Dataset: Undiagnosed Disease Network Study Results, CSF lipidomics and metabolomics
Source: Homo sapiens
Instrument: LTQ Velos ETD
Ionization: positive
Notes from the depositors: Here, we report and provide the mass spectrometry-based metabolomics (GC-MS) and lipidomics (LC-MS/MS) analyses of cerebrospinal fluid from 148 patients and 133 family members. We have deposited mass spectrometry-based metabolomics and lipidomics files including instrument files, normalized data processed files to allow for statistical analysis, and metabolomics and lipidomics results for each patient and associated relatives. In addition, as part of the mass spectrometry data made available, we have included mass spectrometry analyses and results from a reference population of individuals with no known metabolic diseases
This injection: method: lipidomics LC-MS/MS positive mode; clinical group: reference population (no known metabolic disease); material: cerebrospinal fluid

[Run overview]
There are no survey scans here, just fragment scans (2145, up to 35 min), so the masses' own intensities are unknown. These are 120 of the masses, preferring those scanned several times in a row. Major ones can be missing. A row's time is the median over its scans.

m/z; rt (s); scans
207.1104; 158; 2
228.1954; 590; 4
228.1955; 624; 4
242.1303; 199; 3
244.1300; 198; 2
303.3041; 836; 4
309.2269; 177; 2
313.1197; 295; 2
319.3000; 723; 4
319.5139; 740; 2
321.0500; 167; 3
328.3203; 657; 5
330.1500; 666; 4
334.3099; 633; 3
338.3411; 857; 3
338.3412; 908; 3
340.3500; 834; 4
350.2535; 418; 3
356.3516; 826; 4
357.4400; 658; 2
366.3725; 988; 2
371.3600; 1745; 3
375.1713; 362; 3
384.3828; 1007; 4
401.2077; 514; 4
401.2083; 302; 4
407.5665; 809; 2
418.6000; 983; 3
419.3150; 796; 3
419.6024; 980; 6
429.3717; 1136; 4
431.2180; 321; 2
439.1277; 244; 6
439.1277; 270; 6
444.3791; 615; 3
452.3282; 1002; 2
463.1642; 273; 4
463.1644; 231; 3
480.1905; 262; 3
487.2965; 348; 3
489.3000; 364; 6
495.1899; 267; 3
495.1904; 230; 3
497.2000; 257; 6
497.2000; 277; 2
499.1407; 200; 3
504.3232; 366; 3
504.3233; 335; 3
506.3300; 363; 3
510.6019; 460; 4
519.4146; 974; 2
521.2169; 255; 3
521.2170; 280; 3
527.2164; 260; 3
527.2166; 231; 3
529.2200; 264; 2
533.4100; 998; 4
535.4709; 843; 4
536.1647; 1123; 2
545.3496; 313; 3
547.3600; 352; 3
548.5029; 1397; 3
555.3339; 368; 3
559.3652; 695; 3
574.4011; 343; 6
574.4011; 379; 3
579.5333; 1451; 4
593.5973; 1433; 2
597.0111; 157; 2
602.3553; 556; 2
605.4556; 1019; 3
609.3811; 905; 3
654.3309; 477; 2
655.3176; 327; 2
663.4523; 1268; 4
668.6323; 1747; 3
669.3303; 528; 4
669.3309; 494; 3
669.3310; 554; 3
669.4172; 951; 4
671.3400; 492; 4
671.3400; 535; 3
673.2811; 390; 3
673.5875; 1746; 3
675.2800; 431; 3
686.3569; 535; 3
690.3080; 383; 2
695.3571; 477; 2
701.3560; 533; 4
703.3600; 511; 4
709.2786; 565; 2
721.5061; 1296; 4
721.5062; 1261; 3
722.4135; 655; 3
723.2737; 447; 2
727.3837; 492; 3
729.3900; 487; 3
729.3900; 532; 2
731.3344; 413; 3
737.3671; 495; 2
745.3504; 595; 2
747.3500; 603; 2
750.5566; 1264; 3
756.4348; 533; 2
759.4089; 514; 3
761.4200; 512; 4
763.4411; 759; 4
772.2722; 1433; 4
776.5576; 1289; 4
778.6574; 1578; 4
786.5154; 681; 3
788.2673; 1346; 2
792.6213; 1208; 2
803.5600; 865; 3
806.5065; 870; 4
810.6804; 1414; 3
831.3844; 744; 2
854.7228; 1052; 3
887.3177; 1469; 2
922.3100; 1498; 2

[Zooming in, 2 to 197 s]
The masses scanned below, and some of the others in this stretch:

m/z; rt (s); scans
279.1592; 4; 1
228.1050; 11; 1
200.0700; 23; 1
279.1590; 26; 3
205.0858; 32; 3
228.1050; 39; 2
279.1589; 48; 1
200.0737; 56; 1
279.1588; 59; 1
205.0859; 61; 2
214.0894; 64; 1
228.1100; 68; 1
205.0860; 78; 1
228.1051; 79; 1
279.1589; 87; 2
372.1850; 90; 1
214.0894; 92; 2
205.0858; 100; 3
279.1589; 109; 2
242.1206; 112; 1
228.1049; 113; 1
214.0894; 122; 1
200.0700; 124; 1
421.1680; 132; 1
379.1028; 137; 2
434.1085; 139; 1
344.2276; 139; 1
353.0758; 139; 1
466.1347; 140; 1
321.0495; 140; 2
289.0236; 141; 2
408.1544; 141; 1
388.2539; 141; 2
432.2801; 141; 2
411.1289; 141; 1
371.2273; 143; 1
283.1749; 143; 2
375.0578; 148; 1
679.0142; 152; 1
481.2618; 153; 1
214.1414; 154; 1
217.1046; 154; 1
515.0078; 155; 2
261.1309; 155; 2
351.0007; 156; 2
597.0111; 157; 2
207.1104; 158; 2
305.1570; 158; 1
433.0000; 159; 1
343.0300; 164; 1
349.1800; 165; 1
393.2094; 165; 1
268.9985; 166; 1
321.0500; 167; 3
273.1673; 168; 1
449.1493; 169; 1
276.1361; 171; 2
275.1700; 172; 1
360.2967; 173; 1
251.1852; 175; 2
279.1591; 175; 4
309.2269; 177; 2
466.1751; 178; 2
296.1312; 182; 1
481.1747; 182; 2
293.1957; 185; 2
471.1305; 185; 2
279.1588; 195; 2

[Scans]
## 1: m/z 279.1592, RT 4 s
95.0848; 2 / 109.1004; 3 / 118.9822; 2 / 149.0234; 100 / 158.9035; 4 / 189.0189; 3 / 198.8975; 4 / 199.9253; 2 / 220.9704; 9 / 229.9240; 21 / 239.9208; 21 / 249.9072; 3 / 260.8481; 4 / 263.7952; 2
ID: C16H23O4+; most likely C16H22O4 as [M+H]+. No structure assigned. This scan alone may not settle the call. (p = 0.79).
Peak formulas, by exact mass: 149.0234 C8H5O3+ (C8H18O lost)
Chance of each structure for C16H22O4 [M+H]+: Dibutyl phthalate, CCCCOC(=O)c1ccccc1C(=O)OCCCC: 26% | not listed: 74%

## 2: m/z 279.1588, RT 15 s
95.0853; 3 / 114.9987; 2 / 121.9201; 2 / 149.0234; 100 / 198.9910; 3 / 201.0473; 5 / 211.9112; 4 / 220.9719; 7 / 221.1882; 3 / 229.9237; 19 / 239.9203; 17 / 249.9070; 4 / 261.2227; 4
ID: C16H23O4+; most likely C16H22O4 as [M+H]+. No structure assigned. (p = 0.80). Class: Benzene and substituted derivatives. This scan alone may not settle the call.
Peak formulas, by exact mass: 149.0234 C8H5O3+ (C8H18O lost)

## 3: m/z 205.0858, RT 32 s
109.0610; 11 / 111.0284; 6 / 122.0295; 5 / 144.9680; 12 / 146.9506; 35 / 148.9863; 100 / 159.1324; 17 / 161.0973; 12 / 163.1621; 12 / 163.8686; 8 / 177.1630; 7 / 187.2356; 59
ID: Tentative composition C12H13O3+. This scan alone may not settle the call. Much of the strong signal is not assigned to this ion.

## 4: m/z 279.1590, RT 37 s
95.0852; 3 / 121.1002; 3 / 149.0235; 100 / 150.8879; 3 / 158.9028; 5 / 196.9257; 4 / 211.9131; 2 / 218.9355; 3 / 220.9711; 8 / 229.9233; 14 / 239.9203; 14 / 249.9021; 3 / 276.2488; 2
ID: Ion formula C16H23O4+; adduct and structure open. (p = 0.97). Class: Benzene and substituted derivatives. This scan alone may not settle the call.
Peak formulas, by exact mass: 149.0235 C8H5O3+ (C8H18O lost)

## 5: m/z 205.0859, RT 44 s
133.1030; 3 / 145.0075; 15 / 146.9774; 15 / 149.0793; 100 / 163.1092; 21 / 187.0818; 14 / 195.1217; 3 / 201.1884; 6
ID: Tentative composition C12H13O3+. This scan alone may not settle the call. Much of the strong signal is not assigned to this ion.

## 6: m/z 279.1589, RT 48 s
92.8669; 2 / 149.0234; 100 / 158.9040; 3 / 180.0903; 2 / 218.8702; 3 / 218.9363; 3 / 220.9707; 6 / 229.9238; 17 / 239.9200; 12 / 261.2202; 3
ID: C16H23O4+; most likely C16H22O4 as [M+H]+. No structure assigned. (p = 0.84). Class: Benzene and substituted derivatives. This scan alone may not settle the call.
Peak formulas, by exact mass: 149.0234 C8H5O3+ (C8H18O lost)

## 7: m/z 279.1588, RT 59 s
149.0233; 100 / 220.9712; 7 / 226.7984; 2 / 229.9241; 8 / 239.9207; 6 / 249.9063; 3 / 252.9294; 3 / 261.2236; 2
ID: C16H23O4+; most likely C16H22O4 as [M+H]+. No structure assigned. This scan alone may not settle the call. (p = 0.79).
Peak formulas, by exact mass: 149.0233 C8H5O3+ (C8H18O lost)
Chance of each structure: Dibutyl phthalate, CCCCOC(=O)c1ccccc1C(=O)OCCCC as [M+H]+: 14% | CCC1C(=O)OC2OC3(C)CCC4C(C)CCC1C24OO3 as [M+H-H2O]+: 3% | not listed: 83%

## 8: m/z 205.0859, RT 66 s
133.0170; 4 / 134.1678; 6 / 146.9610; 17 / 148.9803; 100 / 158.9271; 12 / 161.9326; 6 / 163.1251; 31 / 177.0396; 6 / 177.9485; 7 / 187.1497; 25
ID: Tentative composition C12H13O3+. This scan alone may not settle the call. Much of the strong signal is not assigned to this ion.

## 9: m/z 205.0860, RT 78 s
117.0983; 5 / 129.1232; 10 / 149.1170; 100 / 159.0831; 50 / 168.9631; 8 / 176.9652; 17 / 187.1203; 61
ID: Tentative composition C12H13O3+. This scan alone may not settle the call. Much of the strong signal is not assigned to this ion.

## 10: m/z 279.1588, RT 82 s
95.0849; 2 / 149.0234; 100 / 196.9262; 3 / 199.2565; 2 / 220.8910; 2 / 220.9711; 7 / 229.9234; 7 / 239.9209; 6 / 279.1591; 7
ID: C16H23O4+; most likely C16H22O4 as [M+H]+. No structure assigned. (p = 0.91). Class: Benzene and substituted derivatives.
Peak formulas, by exact mass: 279.1591 C16H23O4+ precursor | 149.0234 C8H5O3+ (C8H18O lost)

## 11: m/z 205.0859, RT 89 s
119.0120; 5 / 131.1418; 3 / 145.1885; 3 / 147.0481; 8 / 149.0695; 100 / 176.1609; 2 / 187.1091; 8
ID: Tentative composition C12H13O3+. This scan alone may not settle the call. Much of the strong signal is not assigned to this ion.

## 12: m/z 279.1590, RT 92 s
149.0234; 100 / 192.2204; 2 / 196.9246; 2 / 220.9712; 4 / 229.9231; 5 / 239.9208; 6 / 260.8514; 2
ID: C16H23O4+; most likely C16H22O4 as [M+H]+. No structure assigned. (p = 0.92). Class: Benzene and substituted derivatives.
Peak formulas, by exact mass: 149.0234 C8H5O3+ (C8H18O lost)

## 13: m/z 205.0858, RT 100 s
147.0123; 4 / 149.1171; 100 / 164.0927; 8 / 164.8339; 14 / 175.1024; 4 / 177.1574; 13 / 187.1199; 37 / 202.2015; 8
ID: Tentative composition C12H13O3+. This scan alone may not settle the call. Much of the strong signal is not assigned to this ion.

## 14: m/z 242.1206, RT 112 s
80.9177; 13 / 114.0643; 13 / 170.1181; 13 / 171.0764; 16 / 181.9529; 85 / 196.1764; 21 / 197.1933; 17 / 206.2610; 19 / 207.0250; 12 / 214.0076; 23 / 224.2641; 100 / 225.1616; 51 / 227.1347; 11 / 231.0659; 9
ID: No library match. Formula: undetermined. Fragments with one fitting formula: 170.1181 C9H16NO2+.

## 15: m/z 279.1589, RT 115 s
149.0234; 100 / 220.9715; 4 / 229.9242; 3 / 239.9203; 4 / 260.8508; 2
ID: C16H23O4+; most likely C16H22O4 as [M+H]+. No structure assigned. (p = 0.92). Class: Benzene and substituted derivatives.
Peak formulas, by exact mass: 149.0234 C8H5O3+ (C8H18O lost)

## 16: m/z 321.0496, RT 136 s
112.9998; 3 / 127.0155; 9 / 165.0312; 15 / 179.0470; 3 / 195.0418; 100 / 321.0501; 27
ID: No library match. Candidate ion formulas, none certain: C8H19O9P2+ 0.74; C14H15ClNaO5+ 0.14. Top candidate: [M+H]+ of C8H18O9P2. Assuming C8H19O9P2+: fragment formulas: 195.0418 C6H12O5P+, 165.0312 C5H10O4P+, 127.0155 C2H8O4P+.

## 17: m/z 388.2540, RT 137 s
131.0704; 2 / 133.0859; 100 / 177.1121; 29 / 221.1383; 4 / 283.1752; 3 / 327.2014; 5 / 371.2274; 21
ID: [M+NH4]+ of C16H34O9: Octaethylene glycol, OCCOCCOCCOCCOCCOCCOCCOCCO. (p = 0.92). Class: Organooxygen compounds.
Peak formulas, by exact mass: 371.2274 C16H35O9+ (NH3 lost) | 327.2014 C14H31O8+ (C2H7NO lost) | 177.1121 C8H17O4+ | 133.0859 C6H13O3+
Chance of each structure for C16H34O9 [M+NH4]+: Octaethylene glycol, OCCOCCOCCOCCOCCOCCOCCOCCO: 92% | not listed: 8%

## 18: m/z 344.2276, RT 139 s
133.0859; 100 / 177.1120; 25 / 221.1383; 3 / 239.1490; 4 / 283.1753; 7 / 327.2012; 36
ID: [M+NH4]+ of C14H30O8: heptaethylene glycol, OCCOCCOCCOCCOCCOCCOCCO. (p = 0.99). Class: Organooxygen compounds.
Peak formulas, by exact mass: 327.2012 C14H31O8+ (NH3 lost) | 283.1753 C12H27O7+ (C2H7NO lost) | 239.1490 C10H23O6+ (C4H11NO2 lost) | 177.1120 C8H17O4+ | 133.0859 C6H13O3+
Chance of each structure for C14H30O8 [M+NH4]+: heptaethylene glycol, OCCOCCOCCOCCOCCOCCOCCO: 99% | not listed: 1%

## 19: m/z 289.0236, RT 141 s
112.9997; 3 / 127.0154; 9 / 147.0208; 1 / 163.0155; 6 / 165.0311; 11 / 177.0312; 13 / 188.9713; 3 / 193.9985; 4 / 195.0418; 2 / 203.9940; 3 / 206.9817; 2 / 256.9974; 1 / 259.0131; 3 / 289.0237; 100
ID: [M+H]+ of C7H14O8P2, probably COP1(=O)OCC2(CO1)COP(=O)(OC)OC2. (p = 0.78).
Peak formulas, by exact mass: 289.0237 C7H15O8P2+ precursor | 259.0131 C6H13O7P2+ (CH2O lost) | 256.9974 C6H11O7P2+ (CH4O lost) | 206.9817 C2H9O7P2+ (C5H6O lost) | 195.0418 C6H12O5P+ (CH3O3P lost) | 188.9713 C2H7O6P2+ (C5H8O2 lost) | 177.0312 C6H10O4P+ (CH5O4P lost) | 165.0311 C5H10O4P+ (C2H5O4P lost) | 163.0155 C5H8O4P+ (C2H7O4P lost) | 147.0208 C5H8O3P+ (C2H7O5P lost) | 127.0154 C2H8O4P+ (C5H7O4P lost) | 112.9997 CH6O4P+ (C6H9O4P lost)
Chance of each structure for C7H14O8P2 [M+H]+: COP1(=O)OCC2(CO1)COP(=O)(OC)OC2: 78% | not listed: 22%

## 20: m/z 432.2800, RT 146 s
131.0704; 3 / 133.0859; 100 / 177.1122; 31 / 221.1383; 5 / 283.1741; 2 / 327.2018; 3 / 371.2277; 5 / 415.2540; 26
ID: [M+NH4]+ of C18H38O10: Nonaethylene glycol, OCCOCCOCCOCCOCCOCCOCCOCCOCCO. (p = 0.92). Class: Organooxygen compounds.
Peak formulas, by exact mass: 415.2540 C18H39O10+ (NH3 lost) | 371.2277 C16H35O9+ (C2H7NO lost) | 221.1383 C10H21O5+ | 177.1122 C8H17O4+ | 133.0859 C6H13O3+
Chance of each structure for C18H38O10 [M+NH4]+: Nonaethylene glycol, OCCOCCOCCOCCOCCOCCOCCOCCOCCO: 92% | not listed: 8%

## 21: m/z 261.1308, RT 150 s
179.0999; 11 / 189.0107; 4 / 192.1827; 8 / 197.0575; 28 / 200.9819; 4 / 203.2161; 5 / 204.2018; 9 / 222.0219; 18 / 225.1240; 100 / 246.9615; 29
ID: Tentative composition C10H22NaO6+. Another ion of the same compound would help confirm this.

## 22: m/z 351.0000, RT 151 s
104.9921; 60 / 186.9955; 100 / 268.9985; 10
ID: Likely salt cluster ion: C8H12O8Na5+. (p = 0.97)

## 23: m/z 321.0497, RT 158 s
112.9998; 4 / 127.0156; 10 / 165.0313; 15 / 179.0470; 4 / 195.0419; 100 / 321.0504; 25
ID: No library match. Candidate ion formulas, none certain: C8H19O9P2+ 0.69. Top candidate: [M+H]+ of C8H18O9P2. Assuming C8H19O9P2+: assigned product ions: 195.0419 C6H12O5P+, 165.0313 C5H10O4P+, 127.0156 C2H8O4P+.

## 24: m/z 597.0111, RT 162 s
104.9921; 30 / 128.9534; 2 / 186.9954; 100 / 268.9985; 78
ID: Likely salt cluster ion: C14H21O14Na8+. (p = 0.94)

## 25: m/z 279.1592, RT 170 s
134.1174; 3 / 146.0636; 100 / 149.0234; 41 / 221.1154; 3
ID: Ion formula C16H23O4+; adduct and structure open. This scan alone may not settle the call.

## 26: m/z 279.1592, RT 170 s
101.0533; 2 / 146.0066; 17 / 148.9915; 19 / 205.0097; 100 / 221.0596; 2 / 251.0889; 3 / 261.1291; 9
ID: Tentative composition C16H23O4+. This scan alone may not settle the call. Much of the strong signal is not assigned to this ion.

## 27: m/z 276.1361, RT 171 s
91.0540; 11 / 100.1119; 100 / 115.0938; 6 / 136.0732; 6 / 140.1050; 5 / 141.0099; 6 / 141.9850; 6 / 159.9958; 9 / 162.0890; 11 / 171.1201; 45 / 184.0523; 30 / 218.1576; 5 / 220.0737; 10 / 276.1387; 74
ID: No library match. Formula: undetermined. Mass differences fit C4H8 to 220.0737. Fragments with one fitting formula: 100.1119 C6H14N+, 91.0540 C7H7+.

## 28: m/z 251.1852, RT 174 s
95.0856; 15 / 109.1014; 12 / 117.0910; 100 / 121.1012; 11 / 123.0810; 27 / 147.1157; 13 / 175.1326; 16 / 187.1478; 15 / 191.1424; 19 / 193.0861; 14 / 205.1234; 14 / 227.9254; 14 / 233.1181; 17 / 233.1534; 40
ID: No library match. Formula: undetermined. Fragments with one fitting formula: 117.0910 C6H13O2+.

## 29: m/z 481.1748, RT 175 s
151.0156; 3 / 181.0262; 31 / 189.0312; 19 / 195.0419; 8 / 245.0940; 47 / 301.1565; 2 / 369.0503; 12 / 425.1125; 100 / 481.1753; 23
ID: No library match. Candidate ion formulas, none certain: C20H35O9P2+ 0.18. Mass differences fit C4H8 to 425.1125.

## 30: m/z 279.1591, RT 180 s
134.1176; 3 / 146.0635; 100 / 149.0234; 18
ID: Ion formula C16H23O4+; adduct and structure open. This scan alone may not settle the call. Much of the strong signal is not assigned to this ion.

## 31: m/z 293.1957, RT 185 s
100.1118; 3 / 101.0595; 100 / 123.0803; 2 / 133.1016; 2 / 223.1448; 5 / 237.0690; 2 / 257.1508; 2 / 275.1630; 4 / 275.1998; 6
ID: Ion formula C14H29O6+; adduct and structure open. This scan alone may not settle the call. (p = 0.96).
Peak formulas, by exact mass: 101.0595 C5H9O2+ (C9H20O4 lost)

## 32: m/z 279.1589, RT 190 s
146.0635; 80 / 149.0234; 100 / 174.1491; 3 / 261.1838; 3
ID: C16H23O4+; most likely C16H22O4 as [M+H]+. No structure assigned. (p = 0.92). Class: Benzene and substituted derivatives. This scan alone may not settle the call.
Peak formulas, by exact mass: 149.0234 C8H5O3+ (C8H18O lost)

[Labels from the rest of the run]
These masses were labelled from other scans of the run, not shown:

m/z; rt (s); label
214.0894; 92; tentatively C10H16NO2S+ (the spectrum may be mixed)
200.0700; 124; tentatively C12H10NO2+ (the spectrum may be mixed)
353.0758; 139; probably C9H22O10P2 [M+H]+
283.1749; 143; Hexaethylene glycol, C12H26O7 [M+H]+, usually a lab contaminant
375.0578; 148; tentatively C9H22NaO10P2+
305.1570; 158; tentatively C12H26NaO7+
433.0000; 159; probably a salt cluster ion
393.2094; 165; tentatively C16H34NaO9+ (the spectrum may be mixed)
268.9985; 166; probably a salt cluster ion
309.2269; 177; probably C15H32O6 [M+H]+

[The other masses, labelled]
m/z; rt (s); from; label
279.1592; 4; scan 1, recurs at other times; probably C16H22O4 [M+H]+ (perhaps background, or a peak's tail)
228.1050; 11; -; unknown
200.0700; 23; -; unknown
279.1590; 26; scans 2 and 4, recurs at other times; probably C16H22O4 [M+H]+ (perhaps background, or a peak's tail)
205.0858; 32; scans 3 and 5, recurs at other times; tentatively C12H13O3+ (the spectrum may be mixed) (perhaps background, or a peak's tail)
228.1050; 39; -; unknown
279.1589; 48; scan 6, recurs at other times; probably C16H22O4 [M+H]+ (perhaps background, or a peak's tail)
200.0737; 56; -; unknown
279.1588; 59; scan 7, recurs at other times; probably C16H22O4 [M+H]+ (perhaps background, or a peak's tail)
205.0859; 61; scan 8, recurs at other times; tentatively C12H13O3+ (the spectrum may be mixed) (perhaps background, or a peak's tail)
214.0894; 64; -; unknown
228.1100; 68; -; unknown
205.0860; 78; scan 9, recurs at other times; tentatively C12H13O3+ (the spectrum may be mixed) (perhaps background, or a peak's tail)
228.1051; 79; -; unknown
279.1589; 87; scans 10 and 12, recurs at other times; probably C16H22O4 [M+H]+ (perhaps background, or a peak's tail)
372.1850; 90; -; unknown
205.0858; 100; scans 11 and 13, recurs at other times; tentatively C12H13O3+ (the spectrum may be mixed) (perhaps background, or a peak's tail)
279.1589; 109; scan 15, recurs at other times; probably C16H22O4 [M+H]+ (perhaps background, or a peak's tail)
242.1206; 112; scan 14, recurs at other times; unknown (perhaps background, or a peak's tail)
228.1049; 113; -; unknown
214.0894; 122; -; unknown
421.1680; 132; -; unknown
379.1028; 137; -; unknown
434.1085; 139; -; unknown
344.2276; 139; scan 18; heptaethylene glycol, C14H30O8 [M+NH4]+, usually a lab contaminant
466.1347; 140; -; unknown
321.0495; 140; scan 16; unknown
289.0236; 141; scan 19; likely COP1(=O)OCC2(CO1)COP(=O)(OC)OC2, C7H14O8P2 [M+H]+, usually a lab contaminant
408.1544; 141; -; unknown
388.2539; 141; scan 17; Octaethylene glycol, C16H34O9 [M+NH4]+, usually a lab contaminant
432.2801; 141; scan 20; Nonaethylene glycol, C18H38O10 [M+NH4]+, usually a lab contaminant
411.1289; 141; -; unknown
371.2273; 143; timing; probably [M+H]+ of the molecule that gives 388.2539 (Octaethylene glycol), usually a lab contaminant
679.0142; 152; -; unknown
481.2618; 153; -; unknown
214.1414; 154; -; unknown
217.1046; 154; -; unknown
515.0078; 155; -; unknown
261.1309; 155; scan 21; tentatively C10H22NaO6+
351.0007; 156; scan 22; probably a salt cluster ion
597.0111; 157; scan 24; probably a salt cluster ion
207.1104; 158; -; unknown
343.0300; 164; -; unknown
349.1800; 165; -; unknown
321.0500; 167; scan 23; unknown
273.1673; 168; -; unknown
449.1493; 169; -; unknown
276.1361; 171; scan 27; unknown
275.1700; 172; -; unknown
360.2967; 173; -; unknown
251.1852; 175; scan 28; unknown
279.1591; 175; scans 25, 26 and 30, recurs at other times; probably C16H23O4+ (perhaps background, or a peak's tail)
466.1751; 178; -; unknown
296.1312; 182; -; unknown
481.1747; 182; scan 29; unknown
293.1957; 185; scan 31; probably C14H29O6+
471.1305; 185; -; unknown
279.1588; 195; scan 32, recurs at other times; probably C16H22O4 [M+H]+ (perhaps background, or a peak's tail)

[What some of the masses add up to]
- At 141 s, 2 masses probably come from one molecule, Octaethylene glycol (C16H34O9), usually a lab contaminant: 388.2539 [M+NH4]+ and 371.2273 [M+H]+.